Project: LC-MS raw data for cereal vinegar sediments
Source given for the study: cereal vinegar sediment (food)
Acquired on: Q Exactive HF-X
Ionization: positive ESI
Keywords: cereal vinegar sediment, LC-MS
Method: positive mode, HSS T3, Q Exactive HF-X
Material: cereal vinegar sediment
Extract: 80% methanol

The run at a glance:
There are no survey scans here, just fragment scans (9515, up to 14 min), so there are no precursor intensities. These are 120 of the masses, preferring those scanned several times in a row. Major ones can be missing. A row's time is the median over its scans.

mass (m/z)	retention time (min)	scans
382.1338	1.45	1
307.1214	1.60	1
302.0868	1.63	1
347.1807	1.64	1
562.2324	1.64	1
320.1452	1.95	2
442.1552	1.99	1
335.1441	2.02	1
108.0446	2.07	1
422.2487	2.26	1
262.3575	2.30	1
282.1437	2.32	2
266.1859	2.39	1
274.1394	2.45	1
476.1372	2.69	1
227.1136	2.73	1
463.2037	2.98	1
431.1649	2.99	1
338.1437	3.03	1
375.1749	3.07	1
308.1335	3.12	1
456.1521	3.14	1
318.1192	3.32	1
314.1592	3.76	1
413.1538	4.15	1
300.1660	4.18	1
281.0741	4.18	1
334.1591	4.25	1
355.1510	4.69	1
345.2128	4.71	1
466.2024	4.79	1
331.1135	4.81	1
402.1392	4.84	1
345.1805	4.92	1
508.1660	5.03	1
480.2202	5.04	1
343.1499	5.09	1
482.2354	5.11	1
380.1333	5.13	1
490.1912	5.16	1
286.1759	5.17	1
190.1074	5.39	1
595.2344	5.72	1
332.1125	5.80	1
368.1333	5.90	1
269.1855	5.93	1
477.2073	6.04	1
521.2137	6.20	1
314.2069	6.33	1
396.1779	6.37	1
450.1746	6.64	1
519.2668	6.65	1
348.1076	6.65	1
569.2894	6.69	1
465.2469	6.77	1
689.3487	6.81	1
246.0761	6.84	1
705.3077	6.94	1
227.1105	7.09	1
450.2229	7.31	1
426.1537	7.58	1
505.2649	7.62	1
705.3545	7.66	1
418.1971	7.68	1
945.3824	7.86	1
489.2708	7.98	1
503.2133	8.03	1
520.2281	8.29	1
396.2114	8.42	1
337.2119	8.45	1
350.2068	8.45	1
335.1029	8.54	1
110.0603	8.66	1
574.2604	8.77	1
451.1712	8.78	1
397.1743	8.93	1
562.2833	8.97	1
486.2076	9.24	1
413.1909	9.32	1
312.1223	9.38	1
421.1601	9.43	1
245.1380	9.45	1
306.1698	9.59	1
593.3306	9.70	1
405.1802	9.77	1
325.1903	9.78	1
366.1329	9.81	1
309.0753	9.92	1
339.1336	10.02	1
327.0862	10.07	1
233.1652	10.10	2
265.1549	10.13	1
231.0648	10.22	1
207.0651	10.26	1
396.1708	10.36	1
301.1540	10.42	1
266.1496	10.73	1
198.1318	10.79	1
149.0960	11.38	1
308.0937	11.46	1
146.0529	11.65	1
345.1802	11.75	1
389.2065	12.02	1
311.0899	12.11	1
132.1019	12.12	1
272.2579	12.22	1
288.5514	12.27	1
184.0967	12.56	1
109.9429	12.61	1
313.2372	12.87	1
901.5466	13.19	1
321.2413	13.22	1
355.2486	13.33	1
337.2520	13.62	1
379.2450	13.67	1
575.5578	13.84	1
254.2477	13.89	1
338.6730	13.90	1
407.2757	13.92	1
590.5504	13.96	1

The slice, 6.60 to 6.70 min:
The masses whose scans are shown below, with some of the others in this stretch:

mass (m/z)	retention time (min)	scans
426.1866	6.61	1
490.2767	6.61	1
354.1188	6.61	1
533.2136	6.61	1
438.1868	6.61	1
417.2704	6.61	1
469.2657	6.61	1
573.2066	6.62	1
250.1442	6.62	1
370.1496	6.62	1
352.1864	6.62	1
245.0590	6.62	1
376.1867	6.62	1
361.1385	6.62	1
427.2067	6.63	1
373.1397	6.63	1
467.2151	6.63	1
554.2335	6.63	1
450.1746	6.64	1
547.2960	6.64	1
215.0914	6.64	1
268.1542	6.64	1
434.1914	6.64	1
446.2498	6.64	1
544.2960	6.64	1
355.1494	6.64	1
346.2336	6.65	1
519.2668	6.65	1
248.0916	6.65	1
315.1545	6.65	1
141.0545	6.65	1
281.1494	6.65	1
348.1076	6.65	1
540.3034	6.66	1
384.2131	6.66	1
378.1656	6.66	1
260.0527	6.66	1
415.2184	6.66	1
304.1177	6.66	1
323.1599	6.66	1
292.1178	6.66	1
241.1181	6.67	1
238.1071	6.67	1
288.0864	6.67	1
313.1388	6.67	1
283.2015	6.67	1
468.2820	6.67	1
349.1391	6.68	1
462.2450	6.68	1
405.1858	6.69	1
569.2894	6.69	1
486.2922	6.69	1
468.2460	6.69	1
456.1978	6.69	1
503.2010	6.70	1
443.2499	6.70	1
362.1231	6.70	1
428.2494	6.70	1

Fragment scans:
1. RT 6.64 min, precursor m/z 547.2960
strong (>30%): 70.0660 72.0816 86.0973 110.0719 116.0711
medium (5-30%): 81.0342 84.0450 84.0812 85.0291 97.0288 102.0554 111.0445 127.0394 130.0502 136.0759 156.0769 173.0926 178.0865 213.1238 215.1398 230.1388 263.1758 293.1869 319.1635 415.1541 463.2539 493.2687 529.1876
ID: Low-mass fragments fit 173.0926 C7H13N2O3+, 156.0769 C6H10N3O2+, 136.0759 C8H10NO+, 130.0502 C5H8NO3+, 127.0394 C6H7O3+, 116.0711 C5H10NO2+, 111.0445 C6H7O2+, 110.0719 C5H8N3+, 102.0554 C4H8NO2+, 97.0288 C5H5O2+, 86.0973 C5H12N+, 85.0291 C4H5O2+, 84.0812 C5H10N+, 84.0450 C4H6NO+, 81.0342 C5H5O+, 72.0816 C4H10N+, 70.0660 C4H8N+. Often a marker: 110.0719 (histidine immonium), 86.0973 (leucine or isoleucine immonium), 84.0450 (glutamate or glutamine fragment); isomers are possible.

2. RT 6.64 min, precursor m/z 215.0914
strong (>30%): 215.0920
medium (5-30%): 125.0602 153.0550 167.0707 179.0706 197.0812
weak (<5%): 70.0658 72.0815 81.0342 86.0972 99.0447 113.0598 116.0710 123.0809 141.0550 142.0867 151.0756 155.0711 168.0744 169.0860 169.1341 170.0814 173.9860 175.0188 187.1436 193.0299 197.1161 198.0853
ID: C10H15O5+; most likely C10H14O5 as [M+H]+. No structure assigned.
Peaks: 81.0342 C5H5O+; 125.0602 C7H9O2+ loss of C3H6O3; 151.0756 C9H11O2+ loss of CH2O2 + H2O; 153.0550 C8H9O3+ loss of C2H6O2; 167.0707 C9H11O3+ loss of CH4O2; 169.0860 C9H13O3+ loss of CH2O2; 179.0706 C10H11O3+ loss of 2 H2O; 197.0812 C10H13O4+ loss of H2O; 215.0920 C10H15O5+ precursor

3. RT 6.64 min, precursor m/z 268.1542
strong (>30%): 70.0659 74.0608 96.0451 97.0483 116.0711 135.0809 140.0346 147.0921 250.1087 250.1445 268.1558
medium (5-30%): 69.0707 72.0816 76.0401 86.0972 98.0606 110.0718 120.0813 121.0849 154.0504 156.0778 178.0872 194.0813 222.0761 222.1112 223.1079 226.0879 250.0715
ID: Ion formula probably C14H22NO4+.
Peaks: 69.0707 C5H9+; 70.0659 C4H8N+; 72.0816 C4H10N+; 74.0608 C3H8NO+; 76.0401 C2H6NO2+; 86.0972 C5H12N+; 96.0451 C5H6NO+; 98.0606 C5H8NO+; 116.0711 C5H10NO2+; 120.0813 C8H10N+; 135.0809 C9H11O+; 140.0346 C6H6NO3+; 154.0504 C7H8NO3+; 178.0872 C10H12NO2+ loss of C4H10O2; 194.0813 C10H12NO3+ loss of C4H10O; 250.1445 C14H20NO3+ loss of H2O; 268.1558 C14H22NO4+ precursor

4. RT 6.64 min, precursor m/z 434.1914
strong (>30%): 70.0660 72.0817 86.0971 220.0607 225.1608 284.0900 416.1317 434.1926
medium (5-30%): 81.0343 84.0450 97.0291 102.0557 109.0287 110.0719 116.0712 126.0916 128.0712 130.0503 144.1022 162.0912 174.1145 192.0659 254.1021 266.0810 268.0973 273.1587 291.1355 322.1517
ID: Low-mass fragments fit 144.1022 C7H14NO2+, 130.0503 C5H8NO3+, 128.0712 C6H10NO2+, 126.0916 C7H12NO+, 116.0712 C5H10NO2+, 110.0719 C5H8N3+, 109.0287 C6H5O2+, 102.0557 C4H8NO2+, 97.0291 C5H5O2+, 86.0971 C5H12N+, 84.0450 C4H6NO+, 81.0343 C5H5O+, 72.0817 C4H10N+, 70.0660 C4H8N+. Often a marker: 110.0719 (histidine immonium), 86.0971 (leucine or isoleucine immonium), 84.0450 (glutamate or glutamine fragment); isomers are possible.

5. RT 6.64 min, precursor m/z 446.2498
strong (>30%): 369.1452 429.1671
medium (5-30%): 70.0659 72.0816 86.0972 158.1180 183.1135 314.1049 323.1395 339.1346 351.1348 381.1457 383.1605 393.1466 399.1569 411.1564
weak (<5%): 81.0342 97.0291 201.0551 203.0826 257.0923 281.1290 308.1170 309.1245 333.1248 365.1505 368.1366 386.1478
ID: Low-mass fragments fit 158.1180 C8H16NO2+, 86.0972 C5H12N+, 72.0816 C4H10N+, 70.0659 C4H8N+.

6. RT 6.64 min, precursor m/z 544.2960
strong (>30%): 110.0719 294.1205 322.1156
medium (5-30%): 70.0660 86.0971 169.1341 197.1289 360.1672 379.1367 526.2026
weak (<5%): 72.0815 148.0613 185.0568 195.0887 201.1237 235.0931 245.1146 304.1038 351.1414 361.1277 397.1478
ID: Low-mass fragments fit 169.1341 C9H17N2O+, 110.0719 C5H8N3+, 86.0971 C5H12N+, 70.0660 C4H8N+. Often a marker: 110.0719 (histidine immonium), 70.0660 (proline immonium); isomers are possible.

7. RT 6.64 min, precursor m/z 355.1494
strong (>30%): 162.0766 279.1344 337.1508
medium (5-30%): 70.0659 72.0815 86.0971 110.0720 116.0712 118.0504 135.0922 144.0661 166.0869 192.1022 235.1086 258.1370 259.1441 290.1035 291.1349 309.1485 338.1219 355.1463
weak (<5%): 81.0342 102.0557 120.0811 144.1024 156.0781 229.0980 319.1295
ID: C16H23N2O7+; most likely C16H22N2O7 as [M+H]+. No structure assigned. Class: Carboxylic acids and derivatives.
Peaks: 70.0659 C4H8N+; 72.0815 C4H10N+; 86.0971 C5H12N+; 116.0712 C5H10NO2+; 118.0504 C4H8NO3+; 120.0811 C8H10N+; 135.0922 C8H11N2+; 144.0661 C6H10NO3+; 162.0766 C6H12NO4+; 166.0869 C9H12NO2+; 192.1022 C11H14NO2+; 229.0980 C13H13N2O2+; 235.1086 C12H15N2O3+; 279.1344 C14H19N2O4+ loss of C2H4O3; 290.1035 C15H16NO5+; 291.1349 C15H19N2O4+ loss of CH2O2 + H2O

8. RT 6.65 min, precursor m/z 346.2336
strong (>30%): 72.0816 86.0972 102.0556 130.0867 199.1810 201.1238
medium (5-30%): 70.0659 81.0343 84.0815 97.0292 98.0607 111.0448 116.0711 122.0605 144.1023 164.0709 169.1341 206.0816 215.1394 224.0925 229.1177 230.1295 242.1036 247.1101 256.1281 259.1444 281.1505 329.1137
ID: C16H32N3O5+; most likely C16H31N3O5 as [M+H]+. No structure assigned.
Peaks: 70.0659 C4H8N+; 72.0816 C4H10N+; 81.0343 C5H5O+; 84.0815 C5H10N+; 86.0972 C5H12N+; 97.0292 C5H5O2+; 98.0607 C5H8NO+; 102.0556 C4H8NO2+; 111.0448 C6H7O2+; 116.0711 C5H10NO2+; 122.0605 C7H8NO+; 130.0867 C6H12NO2+; 144.1023 C7H14NO2+; 164.0709 C9H10NO2+; 169.1341 C9H17N2O+; 199.1810 C11H23N2O+; 201.1238 C9H17N2O3+; 215.1394 C10H19N2O3+; 230.1295 C13H16N3O+

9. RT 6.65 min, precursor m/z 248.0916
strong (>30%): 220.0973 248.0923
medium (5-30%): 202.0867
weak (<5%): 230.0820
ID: Composition C13H14NO4+; not identified further.
Peaks: 202.0867 C12H12NO2+ loss of CH2O2; 220.0973 C12H14NO3+ loss of CO; 248.0923 C13H14NO4+ precursor

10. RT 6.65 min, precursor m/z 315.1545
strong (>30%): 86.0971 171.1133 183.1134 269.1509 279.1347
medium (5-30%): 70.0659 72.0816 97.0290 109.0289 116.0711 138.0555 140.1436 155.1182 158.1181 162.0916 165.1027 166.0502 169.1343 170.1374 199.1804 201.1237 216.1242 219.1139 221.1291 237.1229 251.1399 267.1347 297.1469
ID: Composition C14H23N2O6+; not identified further.
Peaks: 70.0659 C4H8N+; 72.0816 C4H10N+; 86.0971 C5H12N+; 97.0290 C5H5O2+; 109.0289 C6H5O2+; 116.0711 C5H10NO2+; 138.0555 C7H8NO2+; 140.1436 C9H18N+; 155.1182 C8H15N2O+; 158.1181 C8H16NO2+; 162.0916 C10H12NO+; 165.1027 C9H13N2O+; 166.0502 C8H8NO3+; 169.1343 C9H17N2O+; 171.1133 C8H15N2O2+; 183.1134 C9H15N2O2+; 199.1804 C11H23N2O+; 201.1237 C9H17N2O3+; 216.1242 C10H18NO4+ loss of C4H5NO2; 219.1139 C12H15N2O2+; 221.1291 C12H17N2O2+ loss of C2H6O4; 251.1399 C13H19N2O3+ loss of CH2O2 + H2O; 267.1347 C13H19N2O4+ loss of CH4O2; 269.1509 C13H21N2O4+ loss of CH2O2; 279.1347 C14H19N2O4+ loss of 2 H2O; 297.1469 C14H21N2O5+ loss of H2O

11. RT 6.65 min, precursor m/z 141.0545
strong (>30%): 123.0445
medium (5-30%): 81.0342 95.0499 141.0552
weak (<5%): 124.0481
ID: C7H9O3+; most likely C7H8O3 as [M+H]+. No structure assigned.
Peaks: 81.0342 C5H5O+ loss of C2H4O2; 95.0499 C6H7O+ loss of CH2O2; 123.0445 C7H7O2+ loss of H2O; 141.0552 C7H9O3+ precursor

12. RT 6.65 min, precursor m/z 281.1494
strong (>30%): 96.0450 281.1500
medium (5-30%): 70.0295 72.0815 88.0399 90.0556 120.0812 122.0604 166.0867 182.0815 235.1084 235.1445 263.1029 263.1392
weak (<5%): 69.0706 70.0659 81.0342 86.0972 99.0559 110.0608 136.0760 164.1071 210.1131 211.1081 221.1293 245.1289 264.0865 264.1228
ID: Composition C14H21N2O4+; not identified further. Class: Carboxylic acids and derivatives.
Peaks: 69.0706 C5H9+; 70.0295 C3H4NO+; 70.0659 C4H8N+; 72.0815 C4H10N+; 81.0342 C5H5O+; 86.0972 C5H12N+; 88.0399 C3H6NO2+; 90.0556 C3H8NO2+; 96.0450 C5H6NO+; 99.0559 C4H7N2O+; 110.0608 C6H8NO+; 120.0812 C8H10N+; 122.0604 C7H8NO+; 136.0760 C8H10NO+; 164.1071 C10H14NO+; 166.0867 C9H12NO2+; 182.0815 C9H12NO3+ loss of C5H9NO; 210.1131 C11H16NO3+ loss of C3H5NO; 211.1081 C10H15N2O3+ loss of C4H6O; 221.1293 C12H17N2O2+ loss of C2H4O2; 235.1084 C12H15N2O3+ loss of C2H6O; 235.1445 C13H19N2O2+ loss of CH2O2; 245.1289 C14H17N2O2+ loss of 2 H2O; 281.1500 C14H21N2O4+ precursor

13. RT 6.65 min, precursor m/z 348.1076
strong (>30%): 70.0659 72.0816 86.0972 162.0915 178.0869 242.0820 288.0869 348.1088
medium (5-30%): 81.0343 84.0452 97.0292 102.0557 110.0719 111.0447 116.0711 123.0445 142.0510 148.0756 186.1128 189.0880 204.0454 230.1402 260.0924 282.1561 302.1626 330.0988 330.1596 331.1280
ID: Ion formula probably C17H18NO7+.
Peaks: 70.0659 C4H8N+; 72.0816 C4H10N+; 81.0343 C5H5O+; 84.0452 C4H6NO+; 86.0972 C5H12N+; 97.0292 C5H5O2+; 102.0557 C4H8NO2+; 111.0447 C6H7O2+; 116.0711 C5H10NO2+; 123.0445 C7H7O2+; 142.0510 C6H8NO3+; 148.0756 C9H10NO+; 162.0915 C10H12NO+; 178.0869 C10H12NO2+; 242.0820 C14H12NO3+; 260.0924 C14H14NO4+ loss of C3H4O3; 288.0869 C15H14NO5+ loss of C2H4O2; 330.0988 C17H16NO6+ loss of H2O; 348.1088 C17H18NO7+ precursor

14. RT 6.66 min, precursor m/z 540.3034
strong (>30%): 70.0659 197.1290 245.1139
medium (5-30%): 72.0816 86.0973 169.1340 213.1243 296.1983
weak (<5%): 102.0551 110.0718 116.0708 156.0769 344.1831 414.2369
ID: C25H42N5O8+; most likely C25H41N5O8 as [M+H]+. No structure assigned.
Candidates for C25H41N5O8 [M+H]+, with the chance of each: CC(C)C(N)C(=O)N1CCCC1C(=O)NC(C(=O)N1CCCC1C(=O)NC(CCC(=O)O)C(=O)O)C(C)C (in silico) (0.17); none of these (0.83)
Peaks: 70.0659 C4H8N+; 72.0816 C4H10N+; 86.0973 C5H12N+; 169.1340 C9H17N2O+; 197.1290 C10H17N2O2+; 213.1243 C10H17N2O3+; 245.1139 C10H17N2O5+; 296.1983 C15H26N3O3+; 414.2369 C18H32N5O6+

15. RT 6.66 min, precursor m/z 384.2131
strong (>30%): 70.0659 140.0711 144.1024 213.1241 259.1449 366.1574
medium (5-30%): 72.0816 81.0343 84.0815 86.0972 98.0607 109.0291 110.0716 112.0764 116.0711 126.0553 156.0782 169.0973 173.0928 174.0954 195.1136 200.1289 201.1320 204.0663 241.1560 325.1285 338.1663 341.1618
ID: C18H30N3O6+; most likely C18H29N3O6 as [M+H]+. No structure assigned.
Candidates for C18H29N3O6 [M+H]+, with the chance of each: CC(O)C(=O)NC(C(=O)N1CCCC1C(=O)N1CCCC1C(=O)O)C(C)C (in silico) (0.10); none of these (0.90)
Peaks: 70.0659 C4H8N+; 72.0816 C4H10N+; 81.0343 C5H5O+; 84.0815 C5H10N+; 86.0972 C5H12N+; 98.0607 C5H8NO+; 109.0291 C6H5O2+; 110.0716 C5H8N3+; 112.0764 C6H10NO+; 116.0711 C5H10NO2+; 126.0553 C6H8NO2+; 140.0711 C7H10NO2+; 144.1024 C7H14NO2+; 156.0782 C6H10N3O2+; 169.0973 C8H13N2O2+; 173.0928 C7H13N2O3+; 195.1136 C10H15N2O2+; 200.1289 C10H18NO3+; 204.0663 C11H10NO3+; 213.1241 C10H17N2O3+; 241.1560 C12H21N2O3+; 259.1449 C15H19N2O2+

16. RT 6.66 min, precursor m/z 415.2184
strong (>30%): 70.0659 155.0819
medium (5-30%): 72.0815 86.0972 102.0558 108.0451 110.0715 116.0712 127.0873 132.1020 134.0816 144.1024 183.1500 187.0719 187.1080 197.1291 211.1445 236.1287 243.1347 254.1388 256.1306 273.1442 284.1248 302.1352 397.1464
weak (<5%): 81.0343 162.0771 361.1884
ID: C18H31N4O7+; most likely C18H30N4O7 as [M+H]+. No structure assigned.
Peaks: 70.0659 C4H8N+; 72.0815 C4H10N+; 81.0343 C5H5O+; 86.0972 C5H12N+; 102.0558 C4H8NO2+; 108.0451 C6H6NO+; 110.0715 C5H8N3+; 116.0712 C5H10NO2+; 127.0873 C6H11N2O+; 132.1020 C6H14NO2+; 134.0816 C5H12NO3+; 144.1024 C7H14NO2+; 155.0819 C7H11N2O2+; 162.0771 C6H12NO4+; 183.1500 C10H19N2O+; 187.0719 C7H11N2O4+; 187.1080 C8H15N2O3+; 197.1291 C10H17N2O2+; 211.1445 C11H19N2O2+; 236.1287 C13H18NO3+; 243.1347 C11H19N2O4+; 254.1388 C11H18N4O3+•; 256.1306 C11H18N3O4+; 284.1248 C12H18N3O5+; 302.1352 C12H20N3O6+; 361.1884 C18H25N4O4+ loss of 3 H2O

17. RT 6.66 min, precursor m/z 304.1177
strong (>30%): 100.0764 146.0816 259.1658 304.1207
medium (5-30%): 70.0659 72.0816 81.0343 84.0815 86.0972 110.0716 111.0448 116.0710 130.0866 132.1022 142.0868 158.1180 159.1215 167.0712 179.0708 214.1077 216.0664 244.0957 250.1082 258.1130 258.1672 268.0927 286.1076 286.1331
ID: Composition C16H18NO5+; not identified further.
Peaks: 70.0659 C4H8N+; 72.0816 C4H10N+; 81.0343 C5H5O+; 84.0815 C5H10N+; 86.0972 C5H12N+; 100.0764 C5H10NO+; 111.0448 C6H7O2+; 116.0710 C5H10NO2+; 130.0866 C6H12NO2+; 142.0868 C7H12NO2+; 146.0816 C6H12NO3+; 167.0712 C9H11O3+; 179.0708 C10H11O3+; 216.0664 C12H10NO3+ loss of C4H8O2; 250.1082 C13H16NO4+ loss of C3H2O; 258.1130 C15H16NO3+ loss of CH2O2; 286.1076 C16H16NO4+ loss of H2O; 304.1207 C16H18NO5+ precursor

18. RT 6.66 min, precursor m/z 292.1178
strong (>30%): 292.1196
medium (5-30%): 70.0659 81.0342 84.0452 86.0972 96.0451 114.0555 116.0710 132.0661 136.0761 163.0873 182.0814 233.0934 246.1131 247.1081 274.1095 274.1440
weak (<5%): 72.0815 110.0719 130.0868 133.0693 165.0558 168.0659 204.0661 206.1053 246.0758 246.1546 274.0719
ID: Ion formula probably C15H18NO5+. This scan alone may not settle the call.
Peaks: 70.0659 C4H8N+; 72.0815 C4H10N+; 81.0342 C5H5O+; 84.0452 C4H6NO+; 86.0972 C5H12N+; 96.0451 C5H6NO+; 114.0555 C5H8NO2+; 116.0710 C5H10NO2+; 130.0868 C6H12NO2+; 132.0661 C5H10NO3+; 136.0761 C8H10NO+; 165.0558 C9H9O3+; 168.0659 C8H10NO3+; 182.0814 C9H12NO3+; 204.0661 C11H10NO3+ loss of C4H8O2; 246.1131 C14H16NO3+ loss of CH2O2; 274.1095 C15H16NO4+ loss of H2O; 292.1196 C15H18NO5+ precursor

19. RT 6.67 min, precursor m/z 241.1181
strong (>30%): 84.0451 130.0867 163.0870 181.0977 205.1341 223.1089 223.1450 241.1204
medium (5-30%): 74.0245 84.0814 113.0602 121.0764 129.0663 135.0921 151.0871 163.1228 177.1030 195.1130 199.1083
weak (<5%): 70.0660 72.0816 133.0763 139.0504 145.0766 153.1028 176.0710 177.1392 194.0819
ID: Composition C11H17N2O4+; not identified further.
Peaks: 70.0660 C4H8N+; 72.0816 C4H10N+; 74.0245 C2H4NO2+; 84.0451 C4H6NO+; 84.0814 C5H10N+; 113.0602 C6H9O2+; 121.0764 C7H9N2+; 129.0663 C5H9N2O2+; 130.0867 C6H12NO2+; 135.0921 C8H11N2+; 139.0504 C6H7N2O2+; 145.0766 C9H9N2+; 151.0871 C8H11N2O+ loss of C3H6O3; 153.1028 C8H13N2O+ loss of C3H4O3; 163.0870 C9H11N2O+ loss of C2H6O3; 163.1228 C10H15N2+ loss of CH2O4; 177.1030 C10H13N2O+ loss of CH2O2 + H2O; 181.0977 C9H13N2O2+ loss of C2H4O2; 195.1130 C10H15N2O2+ loss of CH2O2; 199.1083 C9H15N2O3+ loss of C2H2O; 223.1089 C11H15N2O3+ loss of H2O; 241.1204 C11H17N2O4+ precursor

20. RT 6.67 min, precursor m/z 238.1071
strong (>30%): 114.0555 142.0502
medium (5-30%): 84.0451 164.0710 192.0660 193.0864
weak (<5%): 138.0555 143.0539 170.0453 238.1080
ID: Composition C12H16NO4+; not identified further.
Peaks: 84.0451 C4H6NO+; 114.0555 C5H8NO2+; 142.0502 C6H8NO3+ loss of C6H8O; 164.0710 C9H10NO2+ loss of C3H6O2; 192.0660 C10H10NO3+ loss of C2H6O; 193.0864 C11H13O3+ loss of CH3NO; 238.1080 C12H16NO4+ precursor

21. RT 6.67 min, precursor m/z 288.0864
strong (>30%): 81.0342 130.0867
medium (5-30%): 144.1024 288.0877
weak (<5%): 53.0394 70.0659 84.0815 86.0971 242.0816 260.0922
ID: Ion formula probably C15H14NO5+.
Peaks: 81.0342 C5H5O+; 242.0816 C14H12NO3+ loss of CH2O2; 288.0877 C15H14NO5+ precursor

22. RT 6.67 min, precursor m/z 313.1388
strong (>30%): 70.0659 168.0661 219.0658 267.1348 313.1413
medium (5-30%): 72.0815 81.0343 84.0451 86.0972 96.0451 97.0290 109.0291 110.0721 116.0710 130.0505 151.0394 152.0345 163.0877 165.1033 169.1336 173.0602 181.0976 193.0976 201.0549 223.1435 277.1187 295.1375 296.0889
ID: Ion formula probably C14H21N2O6+. This ion alone may not settle the call.
Peaks: 70.0659 C4H8N+; 72.0815 C4H10N+; 81.0343 C5H5O+; 84.0451 C4H6NO+; 86.0972 C5H12N+; 96.0451 C5H6NO+; 97.0290 C5H5O2+; 109.0291 C6H5O2+; 116.0710 C5H10NO2+; 130.0505 C5H8NO3+; 151.0394 C8H7O3+; 152.0345 C7H6NO3+; 163.0877 C9H11N2O+; 165.1033 C9H13N2O+; 168.0661 C8H10NO3+; 169.1336 C9H17N2O+; 173.0602 C11H9O2+; 181.0976 C9H13N2O2+; 193.0976 C10H13N2O2+; 201.0549 C12H9O3+; 219.0658 C12H11O4+; 267.1348 C13H19N2O4+ loss of CH2O2; 277.1187 C14H17N2O4+ loss of 2 H2O; 313.1413 C14H21N2O6+ precursor

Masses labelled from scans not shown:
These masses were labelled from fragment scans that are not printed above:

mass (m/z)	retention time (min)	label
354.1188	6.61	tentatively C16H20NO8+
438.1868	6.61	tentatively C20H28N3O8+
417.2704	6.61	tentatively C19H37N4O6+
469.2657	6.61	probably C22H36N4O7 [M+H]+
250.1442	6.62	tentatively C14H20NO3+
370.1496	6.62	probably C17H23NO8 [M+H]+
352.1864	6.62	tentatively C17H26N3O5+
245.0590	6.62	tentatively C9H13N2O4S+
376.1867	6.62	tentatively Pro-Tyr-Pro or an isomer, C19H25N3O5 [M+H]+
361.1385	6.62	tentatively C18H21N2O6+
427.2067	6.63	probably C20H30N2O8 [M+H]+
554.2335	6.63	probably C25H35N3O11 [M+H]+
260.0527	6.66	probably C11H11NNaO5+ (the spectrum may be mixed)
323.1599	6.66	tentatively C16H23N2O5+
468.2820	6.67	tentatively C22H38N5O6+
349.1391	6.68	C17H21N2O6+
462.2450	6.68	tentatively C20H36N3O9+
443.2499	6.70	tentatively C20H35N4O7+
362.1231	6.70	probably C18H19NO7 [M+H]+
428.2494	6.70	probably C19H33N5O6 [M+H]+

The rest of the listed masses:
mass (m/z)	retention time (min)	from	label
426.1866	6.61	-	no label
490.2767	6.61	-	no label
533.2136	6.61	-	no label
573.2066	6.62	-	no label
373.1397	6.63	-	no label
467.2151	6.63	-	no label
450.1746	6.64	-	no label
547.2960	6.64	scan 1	no label
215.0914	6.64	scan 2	probably C10H14O5 [M+H]+
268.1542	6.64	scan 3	tentatively C14H22NO4+
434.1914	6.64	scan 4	no label
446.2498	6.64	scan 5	no label
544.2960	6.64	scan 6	no label
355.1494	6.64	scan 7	probably C16H22N2O7 [M+H]+
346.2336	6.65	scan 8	probably C16H31N3O5 [M+H]+
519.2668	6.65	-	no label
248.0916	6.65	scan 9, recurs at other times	C13H14NO4+ (perhaps background, or a peak's tail)
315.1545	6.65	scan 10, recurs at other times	C14H23N2O6+ (perhaps background, or a peak's tail)
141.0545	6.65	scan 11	probably C7H8O3 [M+H]+
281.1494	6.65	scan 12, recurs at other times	C14H21N2O4+ (perhaps background, or a peak's tail)
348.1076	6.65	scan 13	tentatively C17H18NO7+
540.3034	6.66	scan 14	probably C25H41N5O8 [M+H]+
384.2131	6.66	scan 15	probably C18H29N3O6 [M+H]+
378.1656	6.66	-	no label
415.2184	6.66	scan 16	probably C18H30N4O7 [M+H]+
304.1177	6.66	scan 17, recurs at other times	C16H18NO5+ (perhaps background, or a peak's tail)
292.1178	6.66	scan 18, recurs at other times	tentatively C15H18NO5+ (perhaps background, or a peak's tail)
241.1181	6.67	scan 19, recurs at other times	C11H17N2O4+ (perhaps background, or a peak's tail)
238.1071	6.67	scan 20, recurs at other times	C12H16NO4+ (perhaps background, or a peak's tail)
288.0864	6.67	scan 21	tentatively C15H14NO5+
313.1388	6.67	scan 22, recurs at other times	tentatively C14H21N2O6+ (perhaps background, or a peak's tail)
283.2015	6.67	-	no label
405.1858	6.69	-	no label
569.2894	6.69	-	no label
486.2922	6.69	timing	probably [M+NH4]+ of the molecule that gives 469.2657 (C22H36N4O7)
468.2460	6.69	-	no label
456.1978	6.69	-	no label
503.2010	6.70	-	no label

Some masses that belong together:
- At 6.61 min, 2 masses probably come from one molecule, C22H36N4O7: 469.2657 [M+H]+ and 486.2922 [M+NH4]+.